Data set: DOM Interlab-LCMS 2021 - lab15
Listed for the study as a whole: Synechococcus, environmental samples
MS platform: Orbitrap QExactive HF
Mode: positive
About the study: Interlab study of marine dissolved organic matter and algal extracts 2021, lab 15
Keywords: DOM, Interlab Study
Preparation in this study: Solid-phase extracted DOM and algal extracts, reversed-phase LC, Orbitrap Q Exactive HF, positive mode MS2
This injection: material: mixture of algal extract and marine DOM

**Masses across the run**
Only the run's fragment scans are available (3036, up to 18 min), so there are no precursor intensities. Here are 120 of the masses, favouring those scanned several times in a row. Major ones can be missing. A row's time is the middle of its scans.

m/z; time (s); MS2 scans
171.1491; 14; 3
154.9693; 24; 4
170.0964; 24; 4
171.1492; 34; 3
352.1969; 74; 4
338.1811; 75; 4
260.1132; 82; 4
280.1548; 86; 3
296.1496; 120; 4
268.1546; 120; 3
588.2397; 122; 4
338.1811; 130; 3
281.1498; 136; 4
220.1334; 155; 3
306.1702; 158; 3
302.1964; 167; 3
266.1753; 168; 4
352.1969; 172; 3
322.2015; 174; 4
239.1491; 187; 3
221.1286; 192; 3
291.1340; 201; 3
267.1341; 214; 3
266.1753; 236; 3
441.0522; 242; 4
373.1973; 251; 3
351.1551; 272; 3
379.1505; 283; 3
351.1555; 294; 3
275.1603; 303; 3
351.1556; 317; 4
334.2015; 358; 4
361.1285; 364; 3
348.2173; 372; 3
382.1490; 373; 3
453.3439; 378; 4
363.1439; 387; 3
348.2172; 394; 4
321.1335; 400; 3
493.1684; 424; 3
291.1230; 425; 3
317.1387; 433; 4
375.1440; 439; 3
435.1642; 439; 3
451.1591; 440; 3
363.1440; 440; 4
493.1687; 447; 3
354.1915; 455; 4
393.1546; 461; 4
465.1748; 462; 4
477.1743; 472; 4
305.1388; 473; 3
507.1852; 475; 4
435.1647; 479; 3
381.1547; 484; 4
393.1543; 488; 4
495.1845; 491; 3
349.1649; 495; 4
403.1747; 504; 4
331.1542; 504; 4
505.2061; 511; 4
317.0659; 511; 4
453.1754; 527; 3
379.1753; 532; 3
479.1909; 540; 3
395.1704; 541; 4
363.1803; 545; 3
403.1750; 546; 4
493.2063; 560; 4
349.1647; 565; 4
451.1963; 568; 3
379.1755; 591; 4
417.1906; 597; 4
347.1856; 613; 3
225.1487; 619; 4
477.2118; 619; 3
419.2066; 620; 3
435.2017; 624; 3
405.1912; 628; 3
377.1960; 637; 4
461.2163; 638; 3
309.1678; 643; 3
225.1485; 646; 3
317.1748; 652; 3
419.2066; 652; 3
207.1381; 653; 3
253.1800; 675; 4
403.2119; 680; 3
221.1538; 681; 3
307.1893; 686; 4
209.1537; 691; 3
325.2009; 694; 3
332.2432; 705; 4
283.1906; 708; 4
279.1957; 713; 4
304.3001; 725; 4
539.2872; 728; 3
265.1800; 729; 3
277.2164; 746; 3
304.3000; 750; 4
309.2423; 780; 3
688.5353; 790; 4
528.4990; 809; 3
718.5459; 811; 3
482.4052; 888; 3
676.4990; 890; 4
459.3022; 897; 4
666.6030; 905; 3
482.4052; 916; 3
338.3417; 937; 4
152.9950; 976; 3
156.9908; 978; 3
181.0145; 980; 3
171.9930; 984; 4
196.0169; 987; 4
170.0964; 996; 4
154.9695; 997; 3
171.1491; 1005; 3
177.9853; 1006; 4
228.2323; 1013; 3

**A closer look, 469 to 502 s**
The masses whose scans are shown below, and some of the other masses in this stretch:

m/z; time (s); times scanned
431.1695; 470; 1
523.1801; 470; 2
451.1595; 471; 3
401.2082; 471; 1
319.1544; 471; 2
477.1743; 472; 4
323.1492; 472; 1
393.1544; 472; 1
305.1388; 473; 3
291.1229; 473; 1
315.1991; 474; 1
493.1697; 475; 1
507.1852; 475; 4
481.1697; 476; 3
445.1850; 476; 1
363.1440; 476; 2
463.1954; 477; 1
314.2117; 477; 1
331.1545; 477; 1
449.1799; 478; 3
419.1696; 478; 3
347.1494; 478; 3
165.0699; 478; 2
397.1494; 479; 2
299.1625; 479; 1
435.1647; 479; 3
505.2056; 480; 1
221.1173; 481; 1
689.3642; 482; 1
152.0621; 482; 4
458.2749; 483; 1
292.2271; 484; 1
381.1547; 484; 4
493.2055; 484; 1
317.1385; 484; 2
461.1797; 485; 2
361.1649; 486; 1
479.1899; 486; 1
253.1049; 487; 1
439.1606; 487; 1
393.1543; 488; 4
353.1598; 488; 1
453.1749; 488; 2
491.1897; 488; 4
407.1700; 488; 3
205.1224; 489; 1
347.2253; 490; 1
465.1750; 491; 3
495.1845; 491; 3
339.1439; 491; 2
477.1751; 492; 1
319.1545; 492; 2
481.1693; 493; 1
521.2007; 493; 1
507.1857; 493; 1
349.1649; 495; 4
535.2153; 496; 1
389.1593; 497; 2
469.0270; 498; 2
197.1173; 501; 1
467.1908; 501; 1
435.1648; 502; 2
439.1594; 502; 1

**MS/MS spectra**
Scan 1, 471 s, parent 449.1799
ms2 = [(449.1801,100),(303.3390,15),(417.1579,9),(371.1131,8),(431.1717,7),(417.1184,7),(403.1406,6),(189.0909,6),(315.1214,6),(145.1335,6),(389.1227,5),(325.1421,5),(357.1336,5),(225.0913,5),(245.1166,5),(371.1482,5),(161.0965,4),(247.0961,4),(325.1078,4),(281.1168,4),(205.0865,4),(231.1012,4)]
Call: Tentative composition C23H29O9+. This scan alone may not settle the call.
Peaks:
  m/z 449.1801 C23H29O9+ (precursor)
  m/z 431.1717 C23H27O8+ (loss of H2O)
  m/z 403.1406 C21H23O8+ (loss of C2H6O)
  m/z 389.1227 C20H21O8+ (loss of C3H8O)
  m/z 371.1131 C20H19O7+
  m/z 357.1336 C20H21O6+ (loss of C3H8O3)
  m/z 231.1012 C14H15O3+
  m/z 225.0913 C15H13O2+
  m/z 205.0865 C12H13O3+
  m/z 189.0909 C12H13O2+
  m/z 161.0965 C11H13O+

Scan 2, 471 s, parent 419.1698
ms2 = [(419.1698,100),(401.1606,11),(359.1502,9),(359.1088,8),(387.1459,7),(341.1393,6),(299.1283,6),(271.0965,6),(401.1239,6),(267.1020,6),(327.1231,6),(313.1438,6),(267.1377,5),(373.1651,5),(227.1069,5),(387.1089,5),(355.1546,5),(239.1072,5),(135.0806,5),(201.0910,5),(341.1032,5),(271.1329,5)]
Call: C22H27O8+; most likely C22H26O8 as [M+H]+. No structure assigned.
Peaks:
  m/z 419.1698 C22H27O8+ (precursor)
  m/z 401.1606 C22H25O7+ (loss of H2O)
  m/z 387.1459 C21H23O7+ (loss of CH4O)
  m/z 373.1651 C21H25O6+ (loss of CH2O2)
  m/z 359.1502 C20H23O6+ (loss of C2H4O2)
  m/z 355.1546 C21H23O5+ (loss of CH2O2 + H2O)
  m/z 341.1393 C20H21O5+ (loss of C2H6O3)
  m/z 341.1032 C19H17O6+
  m/z 327.1231 C19H19O5+ (loss of C3H8O3)
  m/z 313.1438 C19H21O4+
  m/z 299.1283 C18H19O4+
  m/z 271.1329 C17H19O3+
  m/z 271.0965 C16H15O4+
  m/z 267.1377 C18H19O2+
  m/z 267.1020 C17H15O3+
  m/z 239.1072 C16H15O2+
  m/z 227.1069 C15H15O2+
  m/z 201.0910 C13H13O2+
  m/z 135.0806 C9H11O+

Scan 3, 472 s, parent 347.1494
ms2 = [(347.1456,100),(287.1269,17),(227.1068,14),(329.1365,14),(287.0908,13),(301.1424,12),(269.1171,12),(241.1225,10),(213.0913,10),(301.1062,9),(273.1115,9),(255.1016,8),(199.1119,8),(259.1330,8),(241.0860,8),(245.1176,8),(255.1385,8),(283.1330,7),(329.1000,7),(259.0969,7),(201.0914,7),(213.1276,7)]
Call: Neutral losses: CH2O2 + H2O to 283.1330, C6H10O4 to 201.0914.

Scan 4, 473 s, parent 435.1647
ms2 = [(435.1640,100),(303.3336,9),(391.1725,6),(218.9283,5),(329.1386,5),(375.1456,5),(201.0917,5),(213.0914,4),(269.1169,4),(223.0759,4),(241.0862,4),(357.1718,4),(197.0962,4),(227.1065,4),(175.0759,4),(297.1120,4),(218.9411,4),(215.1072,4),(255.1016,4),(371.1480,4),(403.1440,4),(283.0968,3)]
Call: Tentative composition C22H27O9+.
Peaks:
  m/z 435.1640 C22H27O9+ (precursor)
  m/z 375.1456 C20H23O7+ (loss of C2H4O2)
  m/z 357.1718 C21H25O5+ (loss of CH2O4)
  m/z 329.1386 C19H21O5+
  m/z 297.1120 C18H17O4+
  m/z 283.0968 C17H15O4+
  m/z 269.1169 C17H17O3+
  m/z 255.1016 C16H15O3+
  m/z 241.0862 C15H13O3+
  m/z 227.1065 C15H15O2+
  m/z 223.0759 C15H11O2+
  m/z 215.1072 C14H15O2+
  m/z 213.0914 C14H13O2+
  m/z 201.0917 C13H13O2+
  m/z 197.0962 C14H13O+
  m/z 175.0759 C11H11O2+

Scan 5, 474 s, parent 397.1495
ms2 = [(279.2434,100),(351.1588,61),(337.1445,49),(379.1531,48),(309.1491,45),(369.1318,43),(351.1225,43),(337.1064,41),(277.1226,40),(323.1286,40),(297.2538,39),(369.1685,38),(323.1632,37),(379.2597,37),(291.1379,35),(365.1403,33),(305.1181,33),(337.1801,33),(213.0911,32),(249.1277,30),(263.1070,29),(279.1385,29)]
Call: Tentative composition C19H25O9+. This spectrum alone may not be enough to confirm it.

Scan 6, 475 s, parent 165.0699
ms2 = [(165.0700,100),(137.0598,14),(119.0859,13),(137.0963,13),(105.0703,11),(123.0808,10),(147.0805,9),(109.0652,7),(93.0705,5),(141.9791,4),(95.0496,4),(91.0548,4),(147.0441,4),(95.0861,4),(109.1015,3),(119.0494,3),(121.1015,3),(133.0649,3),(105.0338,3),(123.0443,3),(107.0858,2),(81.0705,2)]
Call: By mass alone: 91.0548 C7H7+. Possible markers: 91.0548 (benzyl or tropylium).

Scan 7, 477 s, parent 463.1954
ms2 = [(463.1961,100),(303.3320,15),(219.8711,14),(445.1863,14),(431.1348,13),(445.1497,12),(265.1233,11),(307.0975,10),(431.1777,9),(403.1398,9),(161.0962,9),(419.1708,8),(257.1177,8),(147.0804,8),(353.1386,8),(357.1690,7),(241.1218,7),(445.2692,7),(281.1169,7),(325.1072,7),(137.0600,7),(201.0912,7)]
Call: Tentative composition C24H31O9+. This scan alone may not settle the call.
Peaks:
  m/z 463.1961 C24H31O9+ (precursor)
  m/z 445.1863 C24H29O8+ (loss of H2O)
  m/z 419.1708 C22H27O8+ (loss of C2H4O)
  m/z 403.1398 C21H23O8+ (loss of C3H8O)
  m/z 353.1386 C21H21O5+
  m/z 281.1169 C18H17O3+
  m/z 265.1233 C18H17O2+
  m/z 257.1177 C16H17O3+
  m/z 201.0912 C13H13O2+
  m/z 161.0962 C11H13O+
  m/z 147.0804 C10H11O+
  m/z 137.0600 C8H9O2+

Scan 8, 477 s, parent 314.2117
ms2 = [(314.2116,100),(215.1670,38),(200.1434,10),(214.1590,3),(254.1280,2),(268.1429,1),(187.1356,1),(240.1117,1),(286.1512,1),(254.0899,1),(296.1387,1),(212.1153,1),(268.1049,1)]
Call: Ranked ion formulas (unconfirmed): C20H28NO2+ 0.90. If right, neutral C20H27NO2, [M+H]+. Assuming C20H28NO2+: peaks explained: 214.1590 C15H20N+, 200.1434 C14H18N+.

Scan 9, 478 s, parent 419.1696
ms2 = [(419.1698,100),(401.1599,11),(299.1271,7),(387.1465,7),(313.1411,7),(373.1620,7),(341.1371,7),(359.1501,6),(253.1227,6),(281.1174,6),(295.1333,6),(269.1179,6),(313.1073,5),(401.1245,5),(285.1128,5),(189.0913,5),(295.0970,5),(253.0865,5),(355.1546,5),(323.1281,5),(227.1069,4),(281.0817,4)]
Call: C22H27O8+; most likely C22H26O8 as [M+H]+. No structure assigned.
Peaks:
  m/z 419.1698 C22H27O8+ (precursor)
  m/z 401.1599 C22H25O7+ (loss of H2O)
  m/z 359.1501 C20H23O6+ (loss of C2H4O2)
  m/z 355.1546 C21H23O5+ (loss of CH2O2 + H2O)
  m/z 323.1281 C20H19O4+
  m/z 313.1073 C18H17O5+
  m/z 295.1333 C19H19O3+
  m/z 285.1128 C17H17O4+
  m/z 281.1174 C18H17O3+
  m/z 269.1179 C17H17O3+
  m/z 253.1227 C17H17O2+
  m/z 253.0865 C16H13O3+
  m/z 227.1069 C15H15O2+
  m/z 189.0913 C12H13O2+

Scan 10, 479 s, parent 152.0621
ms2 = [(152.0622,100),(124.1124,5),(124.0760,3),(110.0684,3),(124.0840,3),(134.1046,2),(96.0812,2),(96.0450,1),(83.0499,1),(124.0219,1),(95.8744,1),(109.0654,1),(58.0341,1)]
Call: Unknown.

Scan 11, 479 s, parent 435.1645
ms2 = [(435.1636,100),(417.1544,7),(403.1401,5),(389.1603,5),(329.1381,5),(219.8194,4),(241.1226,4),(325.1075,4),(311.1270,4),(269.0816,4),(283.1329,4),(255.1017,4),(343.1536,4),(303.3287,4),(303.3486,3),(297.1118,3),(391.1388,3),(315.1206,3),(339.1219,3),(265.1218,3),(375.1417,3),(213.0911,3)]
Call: C22H27O9+; most likely C22H26O9 as [M+H]+. No structure assigned.
Peaks:
  m/z 435.1636 C22H27O9+ (precursor)
  m/z 417.1544 C22H25O8+ (loss of H2O)
  m/z 403.1401 C21H23O8+ (loss of CH4O)
  m/z 391.1388 C20H23O8+ (loss of C2H4O)
  m/z 389.1603 C21H25O7+ (loss of CH2O2)
  m/z 343.1536 C20H23O5+ (loss of C2H4O4)
  m/z 329.1381 C19H21O5+
  m/z 325.1075 C19H17O5+
  m/z 297.1118 C18H17O4+
  m/z 283.1329 C18H19O3+
  m/z 269.0816 C16H13O4+
  m/z 255.1017 C16H15O3+
  m/z 241.1226 C16H17O2+
  m/z 213.0911 C14H13O2+

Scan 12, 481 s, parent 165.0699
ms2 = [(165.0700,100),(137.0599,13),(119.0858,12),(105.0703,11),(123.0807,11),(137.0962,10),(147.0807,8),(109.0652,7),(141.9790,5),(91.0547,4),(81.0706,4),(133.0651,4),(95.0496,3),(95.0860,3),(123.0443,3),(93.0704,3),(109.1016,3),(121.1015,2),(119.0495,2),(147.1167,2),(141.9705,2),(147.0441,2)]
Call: By mass alone: 91.0547 C7H7+. Possible markers: 91.0547 (benzyl or tropylium).

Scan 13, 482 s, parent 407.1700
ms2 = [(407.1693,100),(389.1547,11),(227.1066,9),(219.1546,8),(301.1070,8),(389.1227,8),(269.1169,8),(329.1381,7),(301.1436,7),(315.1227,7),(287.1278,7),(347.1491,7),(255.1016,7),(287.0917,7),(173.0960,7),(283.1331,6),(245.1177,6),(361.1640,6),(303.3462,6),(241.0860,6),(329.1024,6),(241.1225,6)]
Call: C21H27O8+; most likely C21H26O8 as [M+H]+. No structure assigned.
Ranked candidates for C21H26O8 [M+H]+:
  Ailantinol A, COC(=O)C(C)C1CC(=O)OC2CC3C(C)=CC(=O)C(O)C3(C)C3C(=O)OCC213, p=0.31
  COC(=O)CC1C(C)C(=O)OC2CC3C(C)=CC(=O)C(O)C3(C)C3C(=O)OCC213, p=0.05
  something else, p=0.64
Peaks:
  m/z 407.1693 C21H27O8+ (precursor)
  m/z 347.1491 C19H23O6+ (loss of C2H4O2)
  m/z 329.1381 C19H21O5+ (loss of C2H6O3)
  m/z 329.1024 C18H17O6+
  m/z 315.1227 C18H19O5+ (loss of C3H8O3)
  m/z 301.1436 C18H21O4+
  m/z 301.1070 C17H17O5+
  m/z 287.1278 C17H19O4+
  m/z 287.0917 C16H15O5+
  m/z 283.1331 C18H19O3+
  m/z 255.1016 C16H15O3+
  m/z 245.1177 C15H17O3+
  m/z 241.1225 C16H17O2+
  m/z 241.0860 C15H13O3+
  m/z 227.1066 C15H15O2+
  m/z 173.0960 C12H13O+

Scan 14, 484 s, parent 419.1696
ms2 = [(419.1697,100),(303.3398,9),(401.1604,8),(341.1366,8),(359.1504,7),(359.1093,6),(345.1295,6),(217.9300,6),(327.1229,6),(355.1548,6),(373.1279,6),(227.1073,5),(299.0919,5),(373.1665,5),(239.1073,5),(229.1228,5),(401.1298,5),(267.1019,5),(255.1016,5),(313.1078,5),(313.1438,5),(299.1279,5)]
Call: The ion is C22H27O8+.
Peaks:
  m/z 419.1697 C22H27O8+ (precursor)
  m/z 401.1604 C22H25O7+ (loss of H2O)
  m/z 373.1665 C21H25O6+ (loss of CH2O2)
  m/z 373.1279 C20H21O7+ (loss of C2H6O)
  m/z 359.1504 C20H23O6+ (loss of C2H4O2)
  m/z 355.1548 C21H23O5+ (loss of CH2O2 + H2O)
  m/z 327.1229 C19H19O5+ (loss of C3H8O3)
  m/z 313.1438 C19H21O4+
  m/z 313.1078 C18H17O5+
  m/z 299.1279 C18H19O4+
  m/z 299.0919 C17H15O5+
  m/z 267.1019 C17H15O3+
  m/z 255.1016 C16H15O3+
  m/z 239.1073 C16H15O2+
  m/z 229.1228 C15H17O2+
  m/z 227.1073 C15H15O2+

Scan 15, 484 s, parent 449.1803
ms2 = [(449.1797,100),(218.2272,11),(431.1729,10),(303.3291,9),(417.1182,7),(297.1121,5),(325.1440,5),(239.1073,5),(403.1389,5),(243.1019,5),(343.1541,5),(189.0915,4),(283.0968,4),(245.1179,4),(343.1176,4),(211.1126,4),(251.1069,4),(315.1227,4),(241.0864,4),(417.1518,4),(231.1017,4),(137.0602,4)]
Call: Tentative composition C23H29O9+.
Peaks:
  m/z 449.1797 C23H29O9+ (precursor)
  m/z 403.1389 C21H23O8+ (loss of C2H6O)
  m/z 343.1541 C20H23O5+
  m/z 343.1176 C19H19O6+
  m/z 325.1440 C20H21O4+
  m/z 315.1227 C18H19O5+
  m/z 297.1121 C18H17O4+
  m/z 283.0968 C17H15O4+
  m/z 251.1069 C17H15O2+
  m/z 245.1179 C15H17O3+
  m/z 243.1019 C15H15O3+
  m/z 241.0864 C15H13O3+
  m/z 239.1073 C16H15O2+
  m/z 231.1017 C14H15O3+
  m/z 211.1126 C15H15O+
  m/z 189.0915 C12H13O2+
  m/z 137.0602 C8H9O2+

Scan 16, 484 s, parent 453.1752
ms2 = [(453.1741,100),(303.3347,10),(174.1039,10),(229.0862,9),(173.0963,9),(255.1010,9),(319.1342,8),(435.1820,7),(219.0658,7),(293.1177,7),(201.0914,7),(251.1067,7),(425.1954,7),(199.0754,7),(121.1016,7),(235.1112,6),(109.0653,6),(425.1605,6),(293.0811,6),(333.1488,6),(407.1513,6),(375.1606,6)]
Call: Tentative composition C22H29O10+. This ion alone may not settle the call.
Peaks:
  m/z 453.1741 C22H29O10+ (precursor)
  m/z 319.1342 C21H19O3+
  m/z 293.1177 C19H17O3+
  m/z 229.0862 C14H13O3+
  m/z 219.0658 C12H11O4+
  m/z 201.0914 C13H13O2+
  m/z 199.0754 C13H11O2+
  m/z 174.1039 C12H14O+•
  m/z 173.0963 C12H13O+
  m/z 121.1016 C9H13+
  m/z 109.0653 C7H9O+

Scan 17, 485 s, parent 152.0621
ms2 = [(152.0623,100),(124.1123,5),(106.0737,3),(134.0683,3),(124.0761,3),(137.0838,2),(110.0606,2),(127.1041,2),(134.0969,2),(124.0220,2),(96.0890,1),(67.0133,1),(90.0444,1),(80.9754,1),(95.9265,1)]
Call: Not annotated.

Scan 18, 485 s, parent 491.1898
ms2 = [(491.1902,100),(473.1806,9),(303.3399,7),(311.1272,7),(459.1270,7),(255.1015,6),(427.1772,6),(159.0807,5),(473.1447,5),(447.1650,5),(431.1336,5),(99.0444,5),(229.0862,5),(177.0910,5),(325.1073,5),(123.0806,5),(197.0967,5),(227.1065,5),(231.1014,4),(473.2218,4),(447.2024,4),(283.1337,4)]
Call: Tentative composition C25H31O10+. This scan alone may not settle the call.
Peaks:
  m/z 491.1902 C25H31O10+ (precursor)
  m/z 473.1806 C25H29O9+ (loss of H2O)
  m/z 447.2024 C24H31O8+ (loss of CO2)
  m/z 447.1650 C23H27O9+ (loss of C2H4O)
  m/z 431.1336 C22H23O9+ (loss of C3H8O)
  m/z 427.1772 C24H27O7+ (loss of CH2O2 + H2O)
  m/z 325.1073 C19H17O5+
  m/z 283.1337 C18H19O3+
  m/z 255.1015 C16H15O3+
  m/z 231.1014 C14H15O3+
  m/z 229.0862 C14H13O3+
  m/z 227.1065 C15H15O2+
  m/z 197.0967 C14H13O+
  m/z 177.0910 C11H13O2+
  m/z 159.0807 C11H11O+
  m/z 123.0806 C8H11O+
  m/z 99.0444 C5H7O2+

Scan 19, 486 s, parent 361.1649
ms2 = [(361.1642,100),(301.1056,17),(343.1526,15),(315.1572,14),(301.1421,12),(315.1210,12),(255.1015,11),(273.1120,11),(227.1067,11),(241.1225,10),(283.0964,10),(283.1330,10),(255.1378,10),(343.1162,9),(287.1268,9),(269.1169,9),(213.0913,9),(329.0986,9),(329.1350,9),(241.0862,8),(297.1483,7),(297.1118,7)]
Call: The ion is C20H25O6+. Possibly formed in the source.
Peaks:
  m/z 361.1642 C20H25O6+ (precursor)
  m/z 297.1483 C19H21O3+ (loss of CH2O2 + H2O)
  m/z 297.1118 C18H17O4+
  m/z 283.1330 C18H19O3+ (loss of C2H6O3)
  m/z 283.0964 C17H15O4+
  m/z 273.1120 C16H17O4+ (loss of C4H8O2)
  m/z 255.1378 C17H19O2+
  m/z 255.1015 C16H15O3+
  m/z 241.1225 C16H17O2+
  m/z 241.0862 C15H13O3+
  m/z 227.1067 C15H15O2+
  m/z 213.0913 C14H13O2+

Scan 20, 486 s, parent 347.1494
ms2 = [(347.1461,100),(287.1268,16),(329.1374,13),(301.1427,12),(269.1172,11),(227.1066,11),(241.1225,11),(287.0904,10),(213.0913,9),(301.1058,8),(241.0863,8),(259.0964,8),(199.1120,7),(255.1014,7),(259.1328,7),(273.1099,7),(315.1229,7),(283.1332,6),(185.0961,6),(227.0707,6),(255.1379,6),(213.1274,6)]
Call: Neutral losses: CH4O to 315.1229, CH2O2 + H2O to 283.1332, C6H10O5 to 185.0961.

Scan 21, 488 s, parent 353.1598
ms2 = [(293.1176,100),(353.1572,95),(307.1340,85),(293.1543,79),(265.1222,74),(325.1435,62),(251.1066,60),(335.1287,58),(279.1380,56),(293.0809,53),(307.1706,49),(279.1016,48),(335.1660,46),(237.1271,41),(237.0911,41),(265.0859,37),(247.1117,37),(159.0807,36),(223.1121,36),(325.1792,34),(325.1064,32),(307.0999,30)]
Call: The ion is C18H25O7+. This ion alone may not settle the call.

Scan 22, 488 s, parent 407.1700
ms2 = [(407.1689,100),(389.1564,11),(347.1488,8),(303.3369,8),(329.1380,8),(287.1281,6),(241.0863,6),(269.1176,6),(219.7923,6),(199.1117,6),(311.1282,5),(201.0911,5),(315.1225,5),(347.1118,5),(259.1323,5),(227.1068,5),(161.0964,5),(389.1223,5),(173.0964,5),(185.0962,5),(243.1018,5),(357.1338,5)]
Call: C21H27O8+; most likely C21H26O8 as [M+H]+. No structure assigned.
Ranked candidates for C21H26O8 [M+H]+:
  Ailantinol A, COC(=O)C(C)C1CC(=O)OC2CC3C(C)=CC(=O)C(O)C3(C)C3C(=O)OCC213, p=0.19
  COC(=O)CC1C(C)C(=O)OC2CC3C(C)=CC(=O)C(O)C3(C)C3C(=O)OCC213, p=0.04
  something else, p=0.77
Peaks:
  m/z 407.1689 C21H27O8+ (precursor)
  m/z 357.1338 C20H21O6+
  m/z 347.1488 C19H23O6+ (loss of C2H4O2)
  m/z 329.1380 C19H21O5+ (loss of C2H6O3)
  m/z 315.1225 C18H19O5+ (loss of C3H8O3)
  m/z 311.1282 C19H19O4+
  m/z 287.1281 C17H19O4+
  m/z 269.1176 C17H17O3+
  m/z 243.1018 C15H15O3+
  m/z 241.0863 C15H13O3+
  m/z 227.1068 C15H15O2+
  m/z 201.0911 C13H13O2+
  m/z 199.1117 C14H15O+
  m/z 185.0962 C13H13O+
  m/z 173.0964 C12H13O+
  m/z 161.0964 C11H13O+

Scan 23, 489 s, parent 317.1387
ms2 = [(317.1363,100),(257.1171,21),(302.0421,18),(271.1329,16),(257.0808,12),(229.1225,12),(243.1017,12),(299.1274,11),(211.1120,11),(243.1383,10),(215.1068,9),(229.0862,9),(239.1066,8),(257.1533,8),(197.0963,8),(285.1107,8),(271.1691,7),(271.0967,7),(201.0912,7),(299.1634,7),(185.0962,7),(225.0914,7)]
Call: Neutral losses: CH2O2 to 271.1329, C2H6O to 271.0967, C2H4O2 to 257.1171, C2H2O3 to 243.1383.

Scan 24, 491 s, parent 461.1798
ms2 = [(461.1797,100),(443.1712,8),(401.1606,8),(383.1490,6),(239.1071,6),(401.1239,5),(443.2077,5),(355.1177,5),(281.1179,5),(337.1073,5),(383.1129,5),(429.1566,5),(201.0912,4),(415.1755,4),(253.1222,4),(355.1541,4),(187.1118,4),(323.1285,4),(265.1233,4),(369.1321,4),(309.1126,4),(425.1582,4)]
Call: Tentative composition C24H29O9+.
Peaks:
  m/z 461.1797 C24H29O9+ (precursor)
  m/z 443.1712 C24H27O8+ (loss of H2O)
  m/z 429.1566 C23H25O8+ (loss of CH4O)
  m/z 415.1755 C23H27O7+ (loss of CH2O2)
  m/z 401.1606 C22H25O7+ (loss of C2H4O2)
  m/z 401.1239 C21H21O8+ (loss of C3H8O)
  m/z 383.1490 C22H23O6+ (loss of C2H6O3)
  m/z 383.1129 C21H19O7+
  m/z 355.1541 C21H23O5+
  m/z 355.1177 C20H19O6+
  m/z 323.1285 C20H19O4+
  m/z 309.1126 C19H17O4+
  m/z 281.1179 C18H17O3+
  m/z 265.1233 C18H17O2+
  m/z 253.1222 C17H17O2+
  m/z 239.1071 C16H15O2+
  m/z 201.0912 C13H13O2+
  m/z 187.1118 C13H15O+

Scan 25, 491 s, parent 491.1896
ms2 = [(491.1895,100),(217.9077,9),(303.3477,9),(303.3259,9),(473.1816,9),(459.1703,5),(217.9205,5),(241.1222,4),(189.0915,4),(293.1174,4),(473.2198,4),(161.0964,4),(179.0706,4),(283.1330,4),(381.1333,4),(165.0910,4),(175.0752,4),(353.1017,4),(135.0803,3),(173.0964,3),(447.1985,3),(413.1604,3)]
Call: Tentative composition C23H32NaO10+.
Peaks:
  m/z 491.1895 C23H32NaO10+ (precursor)
  m/z 447.1985 C22H32NaO8+ (loss of CO2)
  m/z 413.1604 C23H25O7+
  m/z 381.1333 C22H21O6+
  m/z 353.1017 C20H17O6+
  m/z 283.1330 C18H19O3+
  m/z 241.1222 C16H17O2+
  m/z 189.0915 C12H13O2+
  m/z 179.0706 C10H11O3+
  m/z 175.0752 C11H11O2+
  m/z 173.0964 C12H13O+
  m/z 165.0910 C10H13O2+
  m/z 161.0964 C11H13O+
  m/z 135.0803 C9H11O+

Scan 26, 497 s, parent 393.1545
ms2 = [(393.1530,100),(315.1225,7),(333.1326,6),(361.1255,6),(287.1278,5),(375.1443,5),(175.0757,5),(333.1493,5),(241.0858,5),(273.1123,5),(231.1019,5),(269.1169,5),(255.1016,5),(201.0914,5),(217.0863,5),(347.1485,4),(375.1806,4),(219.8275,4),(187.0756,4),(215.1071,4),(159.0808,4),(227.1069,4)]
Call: C20H25O8+; most likely C20H24O8 as [M+H]+. No structure assigned.
Peaks:
  m/z 393.1530 C20H25O8+ (precursor)
  m/z 375.1443 C20H23O7+ (loss of H2O)
  m/z 347.1485 C19H23O6+ (loss of CH2O2)
  m/z 315.1225 C18H19O5+ (loss of C2H6O3)
  m/z 287.1278 C17H19O4+
  m/z 273.1123 C16H17O4+
  m/z 255.1016 C16H15O3+
  m/z 241.0858 C15H13O3+
  m/z 231.1019 C14H15O3+
  m/z 227.1069 C15H15O2+
  m/z 217.0863 C13H13O3+
  m/z 215.1071 C14H15O2+
  m/z 201.0914 C13H13O2+
  m/z 187.0756 C12H11O2+
  m/z 175.0757 C11H11O2+
  m/z 159.0808 C11H11O+

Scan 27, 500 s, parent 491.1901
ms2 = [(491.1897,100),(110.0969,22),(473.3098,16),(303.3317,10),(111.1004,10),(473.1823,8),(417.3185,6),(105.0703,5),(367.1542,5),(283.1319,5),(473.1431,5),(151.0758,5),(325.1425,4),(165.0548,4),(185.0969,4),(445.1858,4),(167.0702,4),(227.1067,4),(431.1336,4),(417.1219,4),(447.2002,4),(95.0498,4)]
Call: Tentative composition C23H32NaO10+. This scan alone may not settle the call.
Peaks:
  m/z 491.1897 C23H32NaO10+ (precursor)
  m/z 447.2002 C22H32NaO8+ (loss of CO2)
  m/z 445.1858 C22H30NaO8+ (loss of CH2O2)
  m/z 431.1336 C20H24NaO9+ (loss of C3H8O)
  m/z 367.1542 C22H23O5+
  m/z 325.1425 C18H22NaO4+
  m/z 283.1319 C16H20NaO3+
  m/z 227.1067 C15H15O2+
  m/z 185.0969 C13H13O+
  m/z 167.0702 C9H11O3+
  m/z 165.0548 C9H9O3+
  m/z 151.0758 C9H11O2+
  m/z 105.0703 C8H9+
  m/z 95.0498 C6H7O+

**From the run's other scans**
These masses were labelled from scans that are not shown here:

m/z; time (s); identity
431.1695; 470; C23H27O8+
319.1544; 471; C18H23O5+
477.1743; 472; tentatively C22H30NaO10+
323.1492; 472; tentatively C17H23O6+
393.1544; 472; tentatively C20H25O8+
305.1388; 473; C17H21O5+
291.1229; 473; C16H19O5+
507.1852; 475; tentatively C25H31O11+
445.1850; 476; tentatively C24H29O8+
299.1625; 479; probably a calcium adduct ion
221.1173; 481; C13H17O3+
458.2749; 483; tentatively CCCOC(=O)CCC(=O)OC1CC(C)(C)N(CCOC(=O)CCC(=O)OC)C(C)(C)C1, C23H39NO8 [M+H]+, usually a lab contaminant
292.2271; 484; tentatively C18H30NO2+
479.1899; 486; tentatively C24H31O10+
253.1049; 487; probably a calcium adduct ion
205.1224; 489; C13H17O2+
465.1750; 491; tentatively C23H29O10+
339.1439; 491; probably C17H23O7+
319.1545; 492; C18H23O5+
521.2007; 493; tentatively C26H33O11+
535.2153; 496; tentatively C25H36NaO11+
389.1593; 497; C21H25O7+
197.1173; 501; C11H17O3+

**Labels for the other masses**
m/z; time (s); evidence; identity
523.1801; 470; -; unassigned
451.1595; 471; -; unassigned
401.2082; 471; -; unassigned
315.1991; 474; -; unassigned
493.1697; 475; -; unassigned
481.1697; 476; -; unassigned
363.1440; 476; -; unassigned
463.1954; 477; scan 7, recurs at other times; tentatively C24H31O9+ (perhaps background, or a peak's tail)
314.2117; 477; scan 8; unassigned
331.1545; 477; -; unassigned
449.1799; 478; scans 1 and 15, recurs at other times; tentatively C23H29O9+ (perhaps background, or a peak's tail)
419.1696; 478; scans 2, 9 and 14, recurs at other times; probably C22H26O8 [M+H]+ (perhaps background, or a peak's tail)
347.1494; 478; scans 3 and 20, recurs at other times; unassigned (perhaps background, or a peak's tail)
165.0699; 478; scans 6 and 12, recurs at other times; unassigned (perhaps background, or a peak's tail)
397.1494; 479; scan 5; tentatively C19H25O9+
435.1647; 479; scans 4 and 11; probably C22H26O9 [M+H]+
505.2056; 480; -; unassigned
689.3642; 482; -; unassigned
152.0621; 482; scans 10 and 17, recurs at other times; unassigned (perhaps background, or a peak's tail)
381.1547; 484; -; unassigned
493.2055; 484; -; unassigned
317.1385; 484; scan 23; unassigned
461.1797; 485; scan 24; tentatively C24H29O9+
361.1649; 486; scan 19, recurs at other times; C20H25O6+ (perhaps background, or a peak's tail)
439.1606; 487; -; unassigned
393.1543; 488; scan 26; probably C20H24O8 [M+H]+
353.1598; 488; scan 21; probably C18H25O7+
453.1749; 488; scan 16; tentatively C22H29O10+
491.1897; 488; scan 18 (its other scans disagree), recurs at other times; tentatively C25H31O10+ (perhaps background, or a peak's tail)
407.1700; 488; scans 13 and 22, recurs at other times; probably C21H26O8 [M+H]+ (perhaps background, or a peak's tail)
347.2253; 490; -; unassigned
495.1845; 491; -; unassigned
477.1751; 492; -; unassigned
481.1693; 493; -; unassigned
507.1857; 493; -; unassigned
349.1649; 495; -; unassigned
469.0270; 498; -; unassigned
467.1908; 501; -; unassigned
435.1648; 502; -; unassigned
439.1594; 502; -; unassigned